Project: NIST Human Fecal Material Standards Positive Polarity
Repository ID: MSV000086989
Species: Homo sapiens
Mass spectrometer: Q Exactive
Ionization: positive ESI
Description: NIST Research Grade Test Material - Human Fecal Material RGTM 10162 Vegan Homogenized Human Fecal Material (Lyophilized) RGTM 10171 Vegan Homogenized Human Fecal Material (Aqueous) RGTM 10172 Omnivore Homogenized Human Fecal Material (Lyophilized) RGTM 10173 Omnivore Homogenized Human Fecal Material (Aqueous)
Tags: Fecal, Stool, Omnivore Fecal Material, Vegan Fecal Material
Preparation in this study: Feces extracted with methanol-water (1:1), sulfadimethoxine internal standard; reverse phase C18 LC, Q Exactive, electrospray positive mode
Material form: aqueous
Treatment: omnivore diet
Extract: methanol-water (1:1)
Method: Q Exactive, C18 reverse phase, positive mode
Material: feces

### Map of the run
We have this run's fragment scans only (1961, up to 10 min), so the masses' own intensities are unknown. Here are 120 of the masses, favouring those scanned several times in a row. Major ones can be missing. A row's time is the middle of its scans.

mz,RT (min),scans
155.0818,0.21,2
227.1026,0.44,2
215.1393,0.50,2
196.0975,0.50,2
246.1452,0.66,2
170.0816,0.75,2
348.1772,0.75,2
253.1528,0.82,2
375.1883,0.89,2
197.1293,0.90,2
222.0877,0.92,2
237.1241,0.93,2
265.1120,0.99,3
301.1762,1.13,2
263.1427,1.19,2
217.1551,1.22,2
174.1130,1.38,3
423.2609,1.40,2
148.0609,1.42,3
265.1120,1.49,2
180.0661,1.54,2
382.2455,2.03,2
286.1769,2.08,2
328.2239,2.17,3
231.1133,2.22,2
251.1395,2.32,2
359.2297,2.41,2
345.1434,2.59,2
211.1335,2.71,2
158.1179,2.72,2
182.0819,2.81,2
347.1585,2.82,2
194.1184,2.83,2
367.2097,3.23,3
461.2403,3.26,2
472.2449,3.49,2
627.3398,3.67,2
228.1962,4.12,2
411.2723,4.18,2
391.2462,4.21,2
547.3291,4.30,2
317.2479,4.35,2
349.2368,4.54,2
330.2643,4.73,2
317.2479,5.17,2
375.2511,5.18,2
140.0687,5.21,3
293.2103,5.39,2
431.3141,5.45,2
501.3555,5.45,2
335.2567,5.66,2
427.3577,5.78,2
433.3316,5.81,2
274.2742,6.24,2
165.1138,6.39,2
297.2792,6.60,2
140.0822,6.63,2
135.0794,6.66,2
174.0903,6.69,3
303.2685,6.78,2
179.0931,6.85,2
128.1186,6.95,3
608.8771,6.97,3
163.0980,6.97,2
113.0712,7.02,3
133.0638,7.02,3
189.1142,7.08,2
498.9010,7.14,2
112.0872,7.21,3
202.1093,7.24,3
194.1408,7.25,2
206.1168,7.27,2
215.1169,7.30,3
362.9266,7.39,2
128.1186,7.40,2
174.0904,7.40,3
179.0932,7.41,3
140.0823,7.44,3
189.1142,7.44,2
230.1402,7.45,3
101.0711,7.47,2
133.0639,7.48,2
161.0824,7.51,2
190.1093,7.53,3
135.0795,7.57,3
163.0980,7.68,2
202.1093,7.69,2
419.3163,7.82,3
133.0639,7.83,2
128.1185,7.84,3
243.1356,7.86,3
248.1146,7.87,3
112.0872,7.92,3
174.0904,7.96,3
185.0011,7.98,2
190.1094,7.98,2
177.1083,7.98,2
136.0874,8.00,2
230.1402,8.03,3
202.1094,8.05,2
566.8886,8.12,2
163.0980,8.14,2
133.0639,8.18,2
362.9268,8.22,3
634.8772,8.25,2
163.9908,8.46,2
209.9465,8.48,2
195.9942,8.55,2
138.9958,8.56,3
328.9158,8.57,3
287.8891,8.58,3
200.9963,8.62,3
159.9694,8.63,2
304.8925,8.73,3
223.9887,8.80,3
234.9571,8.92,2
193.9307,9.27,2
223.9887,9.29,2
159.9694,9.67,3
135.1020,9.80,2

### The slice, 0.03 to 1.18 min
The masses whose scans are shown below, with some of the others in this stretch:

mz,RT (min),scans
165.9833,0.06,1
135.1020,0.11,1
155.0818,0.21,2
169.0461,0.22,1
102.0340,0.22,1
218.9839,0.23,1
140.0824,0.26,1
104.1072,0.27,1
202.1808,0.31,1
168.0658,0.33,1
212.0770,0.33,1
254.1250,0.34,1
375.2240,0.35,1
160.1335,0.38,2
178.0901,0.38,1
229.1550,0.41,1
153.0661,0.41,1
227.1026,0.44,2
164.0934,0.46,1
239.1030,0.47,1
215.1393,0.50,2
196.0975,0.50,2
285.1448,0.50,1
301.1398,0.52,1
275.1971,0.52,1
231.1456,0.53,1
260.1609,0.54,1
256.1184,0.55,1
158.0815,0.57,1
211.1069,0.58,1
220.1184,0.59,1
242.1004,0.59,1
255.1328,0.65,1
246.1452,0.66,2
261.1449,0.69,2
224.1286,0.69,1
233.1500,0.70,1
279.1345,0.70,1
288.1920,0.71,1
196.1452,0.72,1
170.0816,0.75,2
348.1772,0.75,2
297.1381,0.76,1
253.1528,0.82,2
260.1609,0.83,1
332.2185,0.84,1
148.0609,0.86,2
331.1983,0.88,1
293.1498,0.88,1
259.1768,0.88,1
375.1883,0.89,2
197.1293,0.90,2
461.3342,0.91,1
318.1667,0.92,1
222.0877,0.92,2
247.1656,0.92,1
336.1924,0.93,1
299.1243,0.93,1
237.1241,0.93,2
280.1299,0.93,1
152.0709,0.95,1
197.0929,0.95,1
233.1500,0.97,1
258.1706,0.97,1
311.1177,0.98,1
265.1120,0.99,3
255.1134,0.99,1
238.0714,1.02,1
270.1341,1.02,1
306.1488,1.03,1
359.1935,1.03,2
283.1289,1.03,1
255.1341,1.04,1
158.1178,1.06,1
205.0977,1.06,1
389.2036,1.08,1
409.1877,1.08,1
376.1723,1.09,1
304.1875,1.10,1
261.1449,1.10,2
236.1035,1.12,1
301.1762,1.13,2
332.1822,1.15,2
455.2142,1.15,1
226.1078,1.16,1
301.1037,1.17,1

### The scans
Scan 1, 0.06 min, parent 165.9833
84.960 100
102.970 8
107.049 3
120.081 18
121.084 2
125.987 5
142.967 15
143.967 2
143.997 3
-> Reads as inorganic or metal-containing ion. Estimated probability 0.80.

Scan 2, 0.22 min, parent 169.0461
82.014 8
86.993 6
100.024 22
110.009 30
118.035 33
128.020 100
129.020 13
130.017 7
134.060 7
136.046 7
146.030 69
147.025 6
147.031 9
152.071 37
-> Reads as magnesium adduct ion (MgC5H9N2O3+). This scan alone may not settle the call. Estimated probability 0.91.

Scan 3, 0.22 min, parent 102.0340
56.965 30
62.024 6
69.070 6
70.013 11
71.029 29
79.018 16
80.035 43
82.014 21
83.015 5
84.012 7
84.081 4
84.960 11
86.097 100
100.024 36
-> No confident match or formula.

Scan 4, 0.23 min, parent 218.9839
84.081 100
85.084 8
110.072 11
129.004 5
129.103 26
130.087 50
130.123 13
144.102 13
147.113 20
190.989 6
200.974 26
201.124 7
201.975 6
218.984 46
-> Tentative composition C7H4N2NaO3S+. This spectrum alone may not be enough to confirm it. Some main peaks are unassigned, so the spectrum may be mixed.

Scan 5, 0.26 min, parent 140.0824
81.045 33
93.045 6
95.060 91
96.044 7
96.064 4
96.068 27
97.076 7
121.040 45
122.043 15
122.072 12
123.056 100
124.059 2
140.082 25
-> The ion is C6H10N3O+. Estimated probability 0.98.
Fragment ions: 81.045: C4H5N2+ loss of C2H5NO | 93.045: C5H5N2+ loss of CH5NO | 95.060: C5H7N2+ loss of CH3NO | 96.044: C5H6NO+ loss of CH4N2 | 97.076: C5H9N2+ loss of HNCO | 122.072: C6H8N3+ loss of H2O | 123.056: C6H7N2O+ loss of NH3 | 140.082: C6H10N3O+ (precursor)

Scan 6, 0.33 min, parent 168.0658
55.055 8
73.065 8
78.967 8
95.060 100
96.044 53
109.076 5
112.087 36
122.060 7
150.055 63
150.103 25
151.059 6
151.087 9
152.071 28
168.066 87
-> The ion is C8H10NO3+.

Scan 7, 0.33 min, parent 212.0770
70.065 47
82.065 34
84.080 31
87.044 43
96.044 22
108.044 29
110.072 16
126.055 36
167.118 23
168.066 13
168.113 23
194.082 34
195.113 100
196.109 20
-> Small ions: 110.072 C5H8N3+. Commonly read as 110.072 (histidine immonium), though other structures fit.

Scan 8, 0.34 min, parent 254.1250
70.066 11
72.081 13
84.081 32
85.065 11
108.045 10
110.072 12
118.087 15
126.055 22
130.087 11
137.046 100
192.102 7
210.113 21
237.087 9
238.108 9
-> [M+NH4]+ of C10H12N4O3; a weak lead is Didanosine, O=c1nc[nH]c2c1ncn2C1CCC(CO)O1 or something close to it. Estimated probability 0.69.
Fragment ions: 70.066: C4H8N+ loss of C6H8N4O3 | 72.081: C4H10N+ loss of C6H6N4O3 | 84.081: C5H10N+ loss of C5H6N4O3 | 85.065: C5H9O+ loss of C5H7N5O2 | 108.045: C6H6NO+ loss of C4H10N4O2 | 110.072: C5H8N3+ loss of C5H8N2O3 | 118.087: C5H12NO2+ loss of C5H4N4O | 126.055: C6H8NO2+ loss of C4H8N4O | 130.087: C6H12NO2+ loss of C4H4N4O | 137.046: C5H5N4O+ loss of C5H11NO2
Candidates for C10H12N4O3 [M+NH4]+, with the chance of each: 0.43 Didanosine, O=c1nc[nH]c2c1ncn2C1CCC(CO)O1 | 0.57 not listed

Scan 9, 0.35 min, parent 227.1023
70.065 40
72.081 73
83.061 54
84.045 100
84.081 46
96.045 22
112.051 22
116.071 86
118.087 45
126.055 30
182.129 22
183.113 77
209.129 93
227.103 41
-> C10H15N2O4+; most likely C10H14N2O4 as [M+H]+. No structure assigned. Estimated probability 0.72. Likely class: Carboxylic acids and derivatives.
Fragment ions: 70.065: C4H8N+ loss of C6H7NO4 | 72.081: C4H10N+ loss of C6H5NO4 | 83.061: C4H7N2+ loss of C6H8O4 | 84.045: C4H6NO+ loss of C6H9NO3 | 84.081: C5H10N+ loss of C5H5NO4 | 96.045: C5H6NO+ loss of C5H9NO3 | 116.071: C5H10NO2+ loss of C5H5NO2 | 118.087: C5H12NO2+ loss of C5H3NO2 | 126.055: C6H8NO2+ loss of C4H7NO2 | 183.113: C9H15N2O2+ loss of CO2 | 227.103: C10H15N2O4+ (precursor)

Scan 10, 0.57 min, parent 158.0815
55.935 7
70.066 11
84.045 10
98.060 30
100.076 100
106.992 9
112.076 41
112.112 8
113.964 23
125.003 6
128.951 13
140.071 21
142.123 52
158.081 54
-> C7H12NO3+; most likely C7H11NO3 as [M+H]+. No structure assigned. Estimated probability 0.79.
Fragment ions: 70.066: C4H8N+ loss of C3H4O3 | 84.045: C4H6NO+ loss of C3H6O2 | 98.060: C5H8NO+ loss of C2H4O2 | 100.076: C5H10NO+ loss of C2H2O2 | 112.076: C6H10NO+ loss of CH2O2 | 140.071: C7H10NO2+ loss of H2O | 158.081: C7H12NO3+ (precursor)
Candidates for C7H11NO3 [M+H]+, with the chance of each: 0.14 N-acetylproline, CC(=O)N1CCCC1C(=O)O | 0.86 not listed

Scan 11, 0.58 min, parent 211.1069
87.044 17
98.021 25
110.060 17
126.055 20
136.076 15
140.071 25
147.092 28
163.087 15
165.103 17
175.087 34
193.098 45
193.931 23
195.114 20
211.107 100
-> Tentative composition C10H15N2O3+. This scan alone may not settle the call. Estimated probability 0.70.
Fragment ions: 87.044: C4H7O2+ loss of C6H8N2O | 110.060: C6H8NO+ loss of C4H7NO2 | 126.055: C6H8NO2+ loss of C4H7NO | 136.076: C8H10NO+ loss of C2H5NO2 | 140.071: C7H10NO2+ loss of C3H5NO | 147.092: C9H11N2+ loss of CH2O2 + H2O | 163.087: C9H11N2O+ loss of CH4O2 | 165.103: C9H13N2O+ loss of CH2O2 | 175.087: C10H11N2O+ loss of 2 H2O | 193.098: C10H13N2O2+ loss of H2O | 211.107: C10H15N2O3+ (precursor)

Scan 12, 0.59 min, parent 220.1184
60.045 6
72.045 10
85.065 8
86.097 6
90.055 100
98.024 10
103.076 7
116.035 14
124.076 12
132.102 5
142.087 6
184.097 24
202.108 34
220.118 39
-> Neutral formula C9H17NO5 ([M+H]+); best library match pantothenic acid, SMILES CC(C)(CO)C(O)C(=O)NCCC(=O)O. (Organooxygen compounds).
Fragment ions: 72.045: C3H6NO+ loss of C6H12O4 | 85.065: C5H9O+ loss of C4H9NO4 | 86.097: C5H12N+ loss of C4H6O5 | 90.055: C3H8NO2+ loss of C6H10O3 | 98.024: C4H4NO2+ | 103.076: C5H11O2+ (*C(O)C(C)(C)CO) | 116.035: C4H6NO3+ (*C(=O)NCCC(=O)O) | 124.076: C7H10NO+ | 142.087: C7H12NO2+ loss of C2H6O3 | 184.097: C9H14NO3+ loss of 2 H2O | 202.108: C9H16NO4+ loss of H2O | 220.118: C9H18NO5+ (precursor)

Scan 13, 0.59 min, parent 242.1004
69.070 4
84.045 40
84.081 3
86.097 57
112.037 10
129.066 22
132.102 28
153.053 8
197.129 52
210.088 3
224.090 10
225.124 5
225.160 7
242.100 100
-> Elutes with scan 12, and the two masses fit one molecule, C9H17NO5, as [M+H]+ there and [M+Na]+ here. Tentatively pantothenic acid, CC(C)(CO)C(O)C(=O)NCCC(=O)O (C9H17NO5, [M+Na]+). Estimated probability 0.60.
Fragment ions: 69.070: C5H9+ loss of C4H8NNaO5 | 84.045: C4H6NO+ loss of C5H11NaO4 | 84.081: C5H10N+ loss of C4H7NaO5 | 86.097: C5H12N+ loss of C4H5NaO5 | 112.037: C3H7NNaO2+ loss of C6H10O3 | 132.102: C6H14NO2+ loss of C3H3NaO3 | 153.053: C6H10NaO3+ loss of C3H7NO2 | 224.090: C9H15NNaO4+ loss of H2O | 242.100: C9H17NNaO5+ (precursor)
Candidates for C9H17NO5 [M+Na]+, with the chance of each: 0.60 pantothenic acid, CC(C)(CO)C(O)C(=O)NCCC(=O)O | 0.40 not listed

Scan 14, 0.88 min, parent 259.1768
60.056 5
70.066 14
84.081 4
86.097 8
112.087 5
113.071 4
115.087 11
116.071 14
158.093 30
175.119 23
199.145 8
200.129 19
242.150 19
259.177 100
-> Putatively Arg-C5:0 (C11H22N4O3, [M+H]+): CCCCC(=O)NC(CCCNC(=N)N)C(=O)O Regioisomers cannot be ruled out by MS2.
Fragment ions: 70.066: C4H8N+ loss of C7H15N3O3 | 86.097: C5H12N+ loss of C6H11N3O3 | 112.087: C5H10N3+ loss of C6H13NO3 | 113.071: C5H9N2O+ loss of C6H14N2O2 | 115.087: C5H11N2O+ loss of C6H12N2O2 | 116.071: C5H10NO2+ loss of C6H13N3O | 158.093: C6H12N3O2+ (*C(CCCNC(=N)N)C(=O)O) | 175.119: C6H15N4O2+ (*NC(CCCNC(=N)N)C(=O)O) | 199.145: C10H19N2O2+ loss of CH4N2O | 200.129: C10H18NO3+ (*CCCC(NC(=O)CCCC)C(=O)O) | 242.150: C11H20N3O3+ loss of NH3 | 259.177: C11H23N4O3+ (precursor)

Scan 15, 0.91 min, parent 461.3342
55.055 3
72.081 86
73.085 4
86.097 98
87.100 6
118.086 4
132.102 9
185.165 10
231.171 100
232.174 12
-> The ion is C22H45N4O6+. Estimated probability 0.98. Likely class: Carboxylic acids and derivatives.
Fragment ions: 72.081: C4H10N+ | 86.097: C5H12N+ | 132.102: C6H14NO2+ | 185.165: C10H21N2O+ | 231.171: C11H23N2O3+

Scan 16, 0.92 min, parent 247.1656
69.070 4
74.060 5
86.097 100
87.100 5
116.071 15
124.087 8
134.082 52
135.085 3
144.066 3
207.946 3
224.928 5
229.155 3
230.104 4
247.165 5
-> C11H23N2O4+; most likely C11H22N2O4 as [M+H]+. No structure assigned. Estimated probability 0.98. Likely class: Carboxylic acids and derivatives.
Fragment ions: 69.070: C5H9+ loss of C6H14N2O4 | 74.060: C3H8NO+ loss of C8H15NO3 | 86.097: C5H12N+ loss of C6H11NO4 | 116.071: C5H10NO2+ loss of C6H13NO2 | 134.082: C5H12NO3+ loss of C6H11NO | 247.165: C11H23N2O4+ (precursor)

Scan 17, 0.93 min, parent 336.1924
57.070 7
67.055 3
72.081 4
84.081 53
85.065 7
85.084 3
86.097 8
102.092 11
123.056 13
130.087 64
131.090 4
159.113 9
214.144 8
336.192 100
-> C17H26N3O4+; most likely C17H25N3O4 as [M+H]+. No structure assigned. Estimated probability 0.73.
Fragment ions: 57.070: C4H9+ | 67.055: C5H7+ | 72.081: C4H10N+ | 84.081: C5H10N+ | 85.065: C5H9O+ | 86.097: C5H12N+ | 102.092: C5H12NO+ | 123.056: C6H7N2O+ | 130.087: C6H12NO2+ | 159.113: C7H15N2O2+ loss of C10H11NO2 | 214.144: C11H20NO3+ loss of C6H6N2O | 336.192: C17H26N3O4+ (precursor)

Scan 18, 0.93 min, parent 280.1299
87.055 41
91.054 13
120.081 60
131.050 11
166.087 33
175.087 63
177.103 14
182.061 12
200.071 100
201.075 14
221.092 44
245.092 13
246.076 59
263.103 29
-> Putatively asparaginyl-phenylalanine (C13H17N3O4, [M+H]+): NC(=O)CC(N)C(=O)NC(Cc1ccccc1)C(=O)O.
Fragment ions: 87.055: C3H7N2O+ loss of C10H11NO3 | 91.054: C7H7+ benzyl/tropylium | 120.081: C8H10N+ phenylalanine immonium | 131.050: C9H7O+ loss of C4H11N3O3 | 166.087: C9H12NO2+ (*NC(Cc1ccccc1)C(=O)O) | 175.087: C10H11N2O+ loss of C3H7NO3 | 177.103: C10H13N2O+ loss of C3H5NO3 | 182.061: C12H8NO+ | 200.071: C12H10NO2+ | 221.092: C11H13N2O3+ (*C(N)C(=O)NC(Cc1ccccc1)C(=O)O) | 245.092: C13H13N2O3+ loss of H2O + NH3 | 263.103: C13H15N2O4+ loss of NH3

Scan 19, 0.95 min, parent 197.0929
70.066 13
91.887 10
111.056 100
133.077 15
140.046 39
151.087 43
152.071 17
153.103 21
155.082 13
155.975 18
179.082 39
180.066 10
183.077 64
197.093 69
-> Tentative composition C9H13N2O3+. Estimated probability 0.66.
Fragment ions: 70.066: C4H8N+ loss of C5H5NO3 | 111.056: C5H7N2O+ loss of C4H6O2 | 133.077: C8H9N2+ loss of CH2O2 + H2O | 151.087: C8H11N2O+ loss of CH2O2 | 152.071: C8H10NO2+ loss of CH3NO | 153.103: C8H13N2O+ loss of CO2 | 155.082: C7H11N2O2+ loss of C2H2O | 179.082: C9H11N2O2+ loss of H2O | 180.066: C9H10NO3+ loss of NH3 | 183.077: C8H11N2O3+ loss of CH2 | 197.093: C9H13N2O3+ (precursor)

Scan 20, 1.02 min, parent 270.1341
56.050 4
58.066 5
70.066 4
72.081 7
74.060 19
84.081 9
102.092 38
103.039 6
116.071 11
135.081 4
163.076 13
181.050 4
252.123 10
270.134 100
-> C13H20NO5+; most likely C13H19NO5 as [M+H]+. No structure assigned. Estimated probability 0.81.
Fragment ions: 56.050: C3H6N+ | 58.066: C3H8N+ | 70.066: C4H8N+ | 72.081: C4H10N+ loss of C9H10O5 | 74.060: C3H8NO+ loss of C10H12O4 | 84.081: C5H10N+ loss of C8H10O5 | 102.092: C5H12NO+ loss of C8H8O4 | 103.039: C4H7O3+ loss of C9H13NO2 | 116.071: C5H10NO2+ loss of C8H10O3 | 135.081: C9H11O+ loss of C4H9NO4 | 163.076: C10H11O2+ loss of C3H9NO3 | 181.050: C9H9O4+ loss of C4H11NO | 252.123: C13H18NO4+ loss of H2O | 270.134: C13H20NO5+ (precursor)

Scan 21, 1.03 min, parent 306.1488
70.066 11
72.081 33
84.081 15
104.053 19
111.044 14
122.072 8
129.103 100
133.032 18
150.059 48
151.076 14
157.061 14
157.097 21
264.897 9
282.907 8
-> C12H24N3O4S+; most likely C12H23N3O4S as [M+H]+. No structure assigned. Estimated probability 0.98.
Fragment ions: 70.066: C4H8N+ | 72.081: C4H10N+ | 84.081: C5H10N+ | 104.053: C4H10NS+ | 111.044: C6H7O2+ loss of C6H17N3O2S | 122.072: C6H8N3+ | 129.103: C6H13N2O+ loss of C6H11NO3S | 133.032: C5H9O2S+ loss of C7H15N3O2 | 150.059: C5H12NO2S+ loss of C7H12N2O2 | 151.076: C9H11O2+ | 157.061: C6H9N2O3+ loss of C6H15NOS | 157.097: C7H13N2O2+ loss of C5H11NO2S
Candidates for C12H23N3O4S [M+H]+, with the chance of each: 0.20 Gly-Val-Met, CSCCC(NC(=O)C(NC(=O)CN)C(C)C)C(=O)O | 0.80 not listed

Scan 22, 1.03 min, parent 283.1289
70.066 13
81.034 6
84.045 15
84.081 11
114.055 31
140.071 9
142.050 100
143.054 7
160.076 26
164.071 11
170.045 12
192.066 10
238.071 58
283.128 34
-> The ion is C13H19N2O5+. Estimated probability 0.92.
Fragment ions: 70.066: C4H8N+ | 81.034: C5H5O+ | 84.045: C4H6NO+ loss of C9H13NO4 | 84.081: C5H10N+ loss of C8H9NO5 | 114.055: C5H8NO2+ loss of C8H11NO3 | 140.071: C7H10NO2+ loss of C6H9NO3 | 142.050: C6H8NO3+ loss of C7H11NO2 | 160.076: C10H10NO+ loss of C3H9NO4 | 164.071: C9H10NO2+ loss of C4H9NO3 | 170.045: C7H8NO4+ loss of C6H11NO | 192.066: C10H10NO3+ loss of C3H9NO2 | 238.071: C11H12NO5+ loss of C2H7N | 283.128: C13H19N2O5+ (precursor)

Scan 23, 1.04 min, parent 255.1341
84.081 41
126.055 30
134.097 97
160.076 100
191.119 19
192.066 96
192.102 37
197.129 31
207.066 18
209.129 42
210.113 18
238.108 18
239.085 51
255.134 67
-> Tentative composition C12H19N2O4+. Estimated probability 0.54.
Fragment ions: 84.081: C5H10N+ loss of C7H9NO4 | 126.055: C6H8NO2+ loss of C6H11NO2 | 134.097: C9H12N+ loss of C3H7NO4 | 160.076: C10H10NO+ | 191.119: C11H15N2O+ loss of CH2O2 + H2O | 192.066: C10H10NO3+ | 192.102: C11H14NO2+ loss of CH5NO2 | 197.129: C10H17N2O2+ loss of C2H2O2 | 209.129: C11H17N2O2+ loss of CH2O2 | 210.113: C11H16NO3+ loss of CH3NO | 238.108: C12H16NO4+ loss of NH3 | 255.134: C12H19N2O4+ (precursor)

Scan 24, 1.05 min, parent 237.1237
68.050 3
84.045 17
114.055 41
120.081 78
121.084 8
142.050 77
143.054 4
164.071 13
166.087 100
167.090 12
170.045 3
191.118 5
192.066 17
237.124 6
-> Level 3: C12H16N2O3 | [M+H]+ | Ala-phe or isomer | C(=O)(O)C(Cc1ccccc1)NC(=O)C(C)N. Belongs to Organic acids and derivatives / Carboxylic acids and derivatives.
Fragment ions: 120.081: C8H10N+ loss of C4H7NO3 | 166.087: C9H12NO2+ loss of C3H5NO | 191.118: C11H15N2O+ loss of CH2O2 | 237.124: C12H17N2O3+ (precursor)

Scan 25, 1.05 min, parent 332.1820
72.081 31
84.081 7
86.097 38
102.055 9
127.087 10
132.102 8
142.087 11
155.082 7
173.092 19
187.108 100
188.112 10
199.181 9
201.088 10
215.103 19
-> C14H26N3O6+; most likely C14H25N3O6 as [M+H]+. No structure assigned. Estimated probability 0.98.
Fragment ions: 72.081: C4H10N+ | 84.081: C5H10N+ | 86.097: C5H12N+ | 102.055: C4H8NO2+ | 127.087: C6H11N2O+ | 132.102: C6H14NO2+ | 142.087: C7H12NO2+ loss of C7H14N2O4 | 155.082: C7H11N2O2+ loss of C7H15NO4 | 173.092: C7H13N2O3+ loss of C7H13NO3 | 187.108: C8H15N2O3+ loss of C6H11NO3 | 199.181: C11H23N2O+ loss of C3H3NO5 | 201.088: C8H13N2O4+ loss of C6H13NO2 | 215.103: C9H15N2O4+ loss of C5H11NO2
Candidates for C14H25N3O6 [M+H]+, with the chance of each: 0.15 Asp-Val-Val, CC(C)C(NC(=O)C(NC(=O)C(N)CC(=O)O)C(C)C)C(=O)O | 0.85 not listed

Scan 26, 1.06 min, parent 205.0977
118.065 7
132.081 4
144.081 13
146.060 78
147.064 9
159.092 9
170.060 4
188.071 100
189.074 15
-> Putatively Tryptophan (C11H12N2O2, [M+H]+): OC(=O)C(N)Cc1c[nH]c2ccccc12 Ambiguous: O=C(O)CNCc1c[nH]c2ccccc12 fits too.
Fragment ions: 118.065: C8H8N+ loss of C3H5NO2 | 132.081: C9H10N+ loss of C2H3NO2 | 144.081: C10H10N+ loss of CH3NO2 | 146.060: C9H8NO+ loss of C2H5NO | 159.092: C10H11N2+ loss of CH2O2 | 170.060: C11H8NO+ loss of H2O + NH3 | 188.071: C11H10NO2+ loss of NH3

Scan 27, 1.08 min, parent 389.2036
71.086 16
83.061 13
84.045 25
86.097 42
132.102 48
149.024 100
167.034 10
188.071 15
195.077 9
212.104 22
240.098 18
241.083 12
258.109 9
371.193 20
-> C16H29N4O7+; most likely C16H28N4O7 as [M+H]+. No structure assigned. Estimated probability 0.99.
Fragment ions: 71.086: C5H11+ | 83.061: C4H7N2+ | 84.045: C4H6NO+ | 86.097: C5H12N+ | 132.102: C6H14NO2+ | 149.024: C8H5O3+ | 167.034: C8H7O4+ | 188.071: C11H10NO2+ | 195.077: C9H11N2O3+ loss of C7H18N2O4 | 212.104: C9H14N3O3+ loss of C7H15NO4 | 240.098: C10H14N3O4+ loss of C6H15NO3 | 241.083: C10H13N2O5+ loss of C6H16N2O2 | 258.109: C10H16N3O5+ loss of C6H13NO2 | 371.193: C16H27N4O6+ loss of H2O
Candidates for C16H28N4O7 [M+H]+, with the chance of each: 0.18 Glu-Gln-Leu, CC(C)CC(NC(=O)C(CCC(N)=O)NC(=O)C(N)CCC(=O)O)C(=O)O | 0.06 Gln-Glu-Leu, CC(C)CC(NC(=O)C(CCC(=O)O)NC(=O)C(N)CCC(N)=O)C(=O)O | 0.04 Glu-Gln-Ile, CCC(C)C(NC(=O)C(CCC(N)=O)NC(=O)C(N)CCC(=O)O)C(=O)O | 0.72 not listed

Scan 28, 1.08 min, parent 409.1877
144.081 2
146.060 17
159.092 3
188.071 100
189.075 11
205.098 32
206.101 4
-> Appears at about the same time as scan 26, and together they fit one molecule, C11H12N2O2, as [M+H]+ there and [2M+H]+ here. The ion is then C22H25N4O4+.
Fragment ions: 146.060: C9H8NO+ | 188.071: C11H10NO2+ | 205.098: C11H13N2O2+

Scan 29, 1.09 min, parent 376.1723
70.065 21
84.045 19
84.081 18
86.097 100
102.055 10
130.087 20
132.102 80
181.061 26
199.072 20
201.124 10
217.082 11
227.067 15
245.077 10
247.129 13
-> C15H26N3O8+; most likely C15H25N3O8 as [M+H]+. No structure assigned. Estimated probability 0.97. Likely class: Polypeptides.
Fragment ions: 70.065: C4H8N+ | 84.045: C4H6NO+ | 84.081: C5H10N+ | 86.097: C5H12N+ | 102.055: C4H8NO2+ | 130.087: C6H12NO2+ | 132.102: C6H14NO2+ | 181.061: C8H9N2O3+ loss of C7H17NO5 | 199.072: C8H11N2O4+ loss of C7H15NO4 | 201.124: C9H17N2O3+ loss of C6H9NO5 | 217.082: C8H13N2O5+ loss of C7H13NO3 | 227.067: C9H11N2O5+ loss of C6H15NO3 | 245.077: C9H13N2O6+ loss of C6H13NO2 | 247.129: C10H19N2O5+ loss of C5H7NO3
Candidates for C15H25N3O8 [M+H]+, with the chance of each: 0.06 Glu-Asp-Ile, CCC(C)C(NC(=O)C(CC(=O)O)NC(=O)C(N)CCC(=O)O)C(=O)O | 0.04 Glu-Asp-Leu, CC(C)CC(NC(=O)C(CC(=O)O)NC(=O)C(N)CCC(=O)O)C(=O)O | 0.90 not listed

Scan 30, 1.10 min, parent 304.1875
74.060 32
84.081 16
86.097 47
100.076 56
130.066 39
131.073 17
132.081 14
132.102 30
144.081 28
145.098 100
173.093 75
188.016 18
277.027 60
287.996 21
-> C13H26N3O5+; most likely C13H25N3O5 as [M+H]+. No structure assigned. Estimated probability 0.98.
Fragment ions: 74.060: C3H8NO+ | 84.081: C5H10N+ | 86.097: C5H12N+ | 100.076: C5H10NO+ | 130.066: C9H8N+ | 131.073: C9H9N+• | 132.081: C9H10N+ | 132.102: C6H14NO2+ loss of C7H12N2O3 | 144.081: C10H10N+ | 145.098: C6H13N2O2+ loss of C7H13NO3 | 173.093: C7H13N2O3+ loss of C6H13NO2
Candidates for C13H25N3O5 [M+H]+, with the chance of each: 0.08 Ala-Thr-Leu, CC(C)CC(NC(=O)C(NC(=O)C(C)N)C(C)O)C(=O)O | 0.05 Ala-Thr-Ile, CCC(C)C(NC(=O)C(NC(=O)C(C)N)C(C)O)C(=O)O | 0.87 not listed

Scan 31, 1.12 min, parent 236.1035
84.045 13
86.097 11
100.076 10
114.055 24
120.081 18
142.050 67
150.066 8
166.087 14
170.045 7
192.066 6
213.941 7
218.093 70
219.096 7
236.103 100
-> C11H14N3O3+; most likely C11H13N3O3 as [M+H]+. No structure assigned. Estimated probability 0.72.
Fragment ions: 84.045: C4H6NO+ loss of C7H8N2O2 | 100.076: C5H10NO+ loss of C6H4N2O2 | 114.055: C5H8NO2+ loss of C6H6N2O | 120.081: C8H10N+ loss of C3H4N2O3 | 142.050: C6H8NO3+ loss of C5H6N2 | 150.066: C7H8N3O+ loss of C4H6O2 | 166.087: C9H12NO2+ loss of C2H2N2O | 192.066: C10H10NO3+ loss of CH4N2 | 218.093: C11H12N3O2+ loss of H2O | 236.103: C11H14N3O3+ (precursor)
Candidates for C11H13N3O3 [M+H]+, with the chance of each: 0.17 4-[(2-oxo-1,3-dihydrobenzimidazol-5-yl)amino]butanoic acid, O=C(O)CCCNc1ccc2[nH]c(=O)[nH]c2c1 | 0.83 not listed

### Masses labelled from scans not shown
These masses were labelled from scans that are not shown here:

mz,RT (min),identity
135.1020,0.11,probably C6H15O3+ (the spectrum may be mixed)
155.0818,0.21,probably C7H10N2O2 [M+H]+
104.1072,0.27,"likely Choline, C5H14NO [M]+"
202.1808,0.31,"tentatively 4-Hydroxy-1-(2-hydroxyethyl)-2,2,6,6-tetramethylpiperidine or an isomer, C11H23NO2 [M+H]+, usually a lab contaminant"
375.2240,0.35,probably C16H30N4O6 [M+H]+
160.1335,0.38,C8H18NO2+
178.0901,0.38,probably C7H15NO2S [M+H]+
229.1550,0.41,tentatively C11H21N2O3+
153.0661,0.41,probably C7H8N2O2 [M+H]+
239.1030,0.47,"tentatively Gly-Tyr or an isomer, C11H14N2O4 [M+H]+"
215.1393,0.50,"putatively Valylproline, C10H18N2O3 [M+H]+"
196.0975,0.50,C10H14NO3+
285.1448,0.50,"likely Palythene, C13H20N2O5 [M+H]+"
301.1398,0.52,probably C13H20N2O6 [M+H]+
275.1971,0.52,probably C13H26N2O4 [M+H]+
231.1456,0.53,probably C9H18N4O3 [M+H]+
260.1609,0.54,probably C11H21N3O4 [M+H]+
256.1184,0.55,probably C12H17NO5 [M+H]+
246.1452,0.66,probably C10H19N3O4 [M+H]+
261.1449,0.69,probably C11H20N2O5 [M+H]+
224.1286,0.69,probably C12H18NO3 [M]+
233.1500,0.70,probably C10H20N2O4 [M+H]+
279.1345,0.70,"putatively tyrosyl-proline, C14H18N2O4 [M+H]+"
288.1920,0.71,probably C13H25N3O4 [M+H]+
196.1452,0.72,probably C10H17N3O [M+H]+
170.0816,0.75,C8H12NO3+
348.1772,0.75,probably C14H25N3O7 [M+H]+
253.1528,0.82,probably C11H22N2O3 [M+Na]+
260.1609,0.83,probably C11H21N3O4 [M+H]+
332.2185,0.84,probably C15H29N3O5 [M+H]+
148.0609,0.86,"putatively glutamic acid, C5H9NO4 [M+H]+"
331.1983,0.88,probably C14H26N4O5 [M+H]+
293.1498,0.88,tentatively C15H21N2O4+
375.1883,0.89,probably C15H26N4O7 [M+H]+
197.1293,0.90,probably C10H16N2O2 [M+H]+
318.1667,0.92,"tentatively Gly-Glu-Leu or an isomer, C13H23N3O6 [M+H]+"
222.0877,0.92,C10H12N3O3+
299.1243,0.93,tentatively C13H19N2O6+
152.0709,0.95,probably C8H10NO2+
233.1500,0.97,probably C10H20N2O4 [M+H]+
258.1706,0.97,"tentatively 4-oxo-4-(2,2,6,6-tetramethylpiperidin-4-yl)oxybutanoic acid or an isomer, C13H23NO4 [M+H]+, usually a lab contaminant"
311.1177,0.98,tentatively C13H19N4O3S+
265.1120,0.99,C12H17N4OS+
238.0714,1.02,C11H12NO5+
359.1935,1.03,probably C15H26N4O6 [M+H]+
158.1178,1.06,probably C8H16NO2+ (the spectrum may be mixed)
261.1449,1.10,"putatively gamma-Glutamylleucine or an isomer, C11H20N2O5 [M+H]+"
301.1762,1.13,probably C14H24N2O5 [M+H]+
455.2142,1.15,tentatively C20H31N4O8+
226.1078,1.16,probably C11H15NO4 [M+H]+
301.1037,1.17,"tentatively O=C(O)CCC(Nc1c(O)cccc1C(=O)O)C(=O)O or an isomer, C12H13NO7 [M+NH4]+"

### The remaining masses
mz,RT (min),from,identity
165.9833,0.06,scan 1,probably an inorganic or metal-containing ion
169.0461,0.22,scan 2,probably a magnesium adduct ion
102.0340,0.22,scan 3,no label
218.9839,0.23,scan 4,tentatively C7H4N2NaO3S+ (the spectrum may be mixed)
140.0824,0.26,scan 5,C6H10N3O+
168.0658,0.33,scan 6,probably C8H10NO3+
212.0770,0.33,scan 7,no label
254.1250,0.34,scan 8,"tentatively Didanosine or an isomer, C10H12N4O3 [M+NH4]+"
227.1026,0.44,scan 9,probably C10H14N2O4 [M+H]+
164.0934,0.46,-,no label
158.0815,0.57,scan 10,probably C7H11NO3 [M+H]+
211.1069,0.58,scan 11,tentatively C10H15N2O3+
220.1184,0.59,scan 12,"putatively pantothenic acid, C9H17NO5 [M+H]+"
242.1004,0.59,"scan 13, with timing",probably [M+Na]+ of the molecule that gives 220.1184 (putatively pantothenic acid)
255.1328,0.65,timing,probably [M+Na]+ of the molecule that gives 233.1500 (C10H20N2O4)
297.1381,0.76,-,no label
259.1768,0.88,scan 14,"putatively Arg-C5:0, C11H22N4O3 [M+H]+"
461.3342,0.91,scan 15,C22H45N4O6+
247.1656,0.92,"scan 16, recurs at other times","probably C11H22N2O4 [M+H]+ (perhaps background, or a peak's tail)"
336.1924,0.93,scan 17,probably C17H25N3O4 [M+H]+
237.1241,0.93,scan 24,"tentatively Ala-phe or an isomer, C12H16N2O3 [M+H]+"
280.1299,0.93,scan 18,"putatively asparaginyl-phenylalanine, C13H17N3O4 [M+H]+"
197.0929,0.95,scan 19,tentatively C9H13N2O3+
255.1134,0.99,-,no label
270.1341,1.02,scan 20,probably C13H19NO5 [M+H]+
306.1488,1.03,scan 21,probably C12H23N3O4S [M+H]+
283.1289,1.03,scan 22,C13H19N2O5+
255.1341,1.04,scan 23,tentatively C12H19N2O4+
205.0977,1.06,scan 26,"putatively Tryptophan or an isomer, C11H12N2O2 [M+H]+"
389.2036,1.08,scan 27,probably C16H28N4O7 [M+H]+
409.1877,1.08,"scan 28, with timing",probably [2M+H]+ of the molecule that gives 205.0977 (putatively Tryptophan or an isomer)
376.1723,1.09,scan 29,probably C15H25N3O8 [M+H]+
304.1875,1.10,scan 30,probably C13H25N3O5 [M+H]+
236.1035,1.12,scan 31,probably C11H13N3O3 [M+H]+
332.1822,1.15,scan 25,probably C14H25N3O6 [M+H]+

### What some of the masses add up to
- At 0.59 min, 2 masses probably come from one molecule, putatively pantothenic acid (C9H17NO5): 220.1184 [M+H]+ and 242.1004 [M+Na]+.
- At 0.70 min, 2 masses probably come from one molecule, C10H20N2O4: 233.1500 [M+H]+ and 255.1328 [M+Na]+.
- At 1.06 min, 2 masses probably come from one molecule, putatively Tryptophan or an isomer (C11H12N2O2): 205.0977 [M+H]+ and 409.1877 [2M+H]+.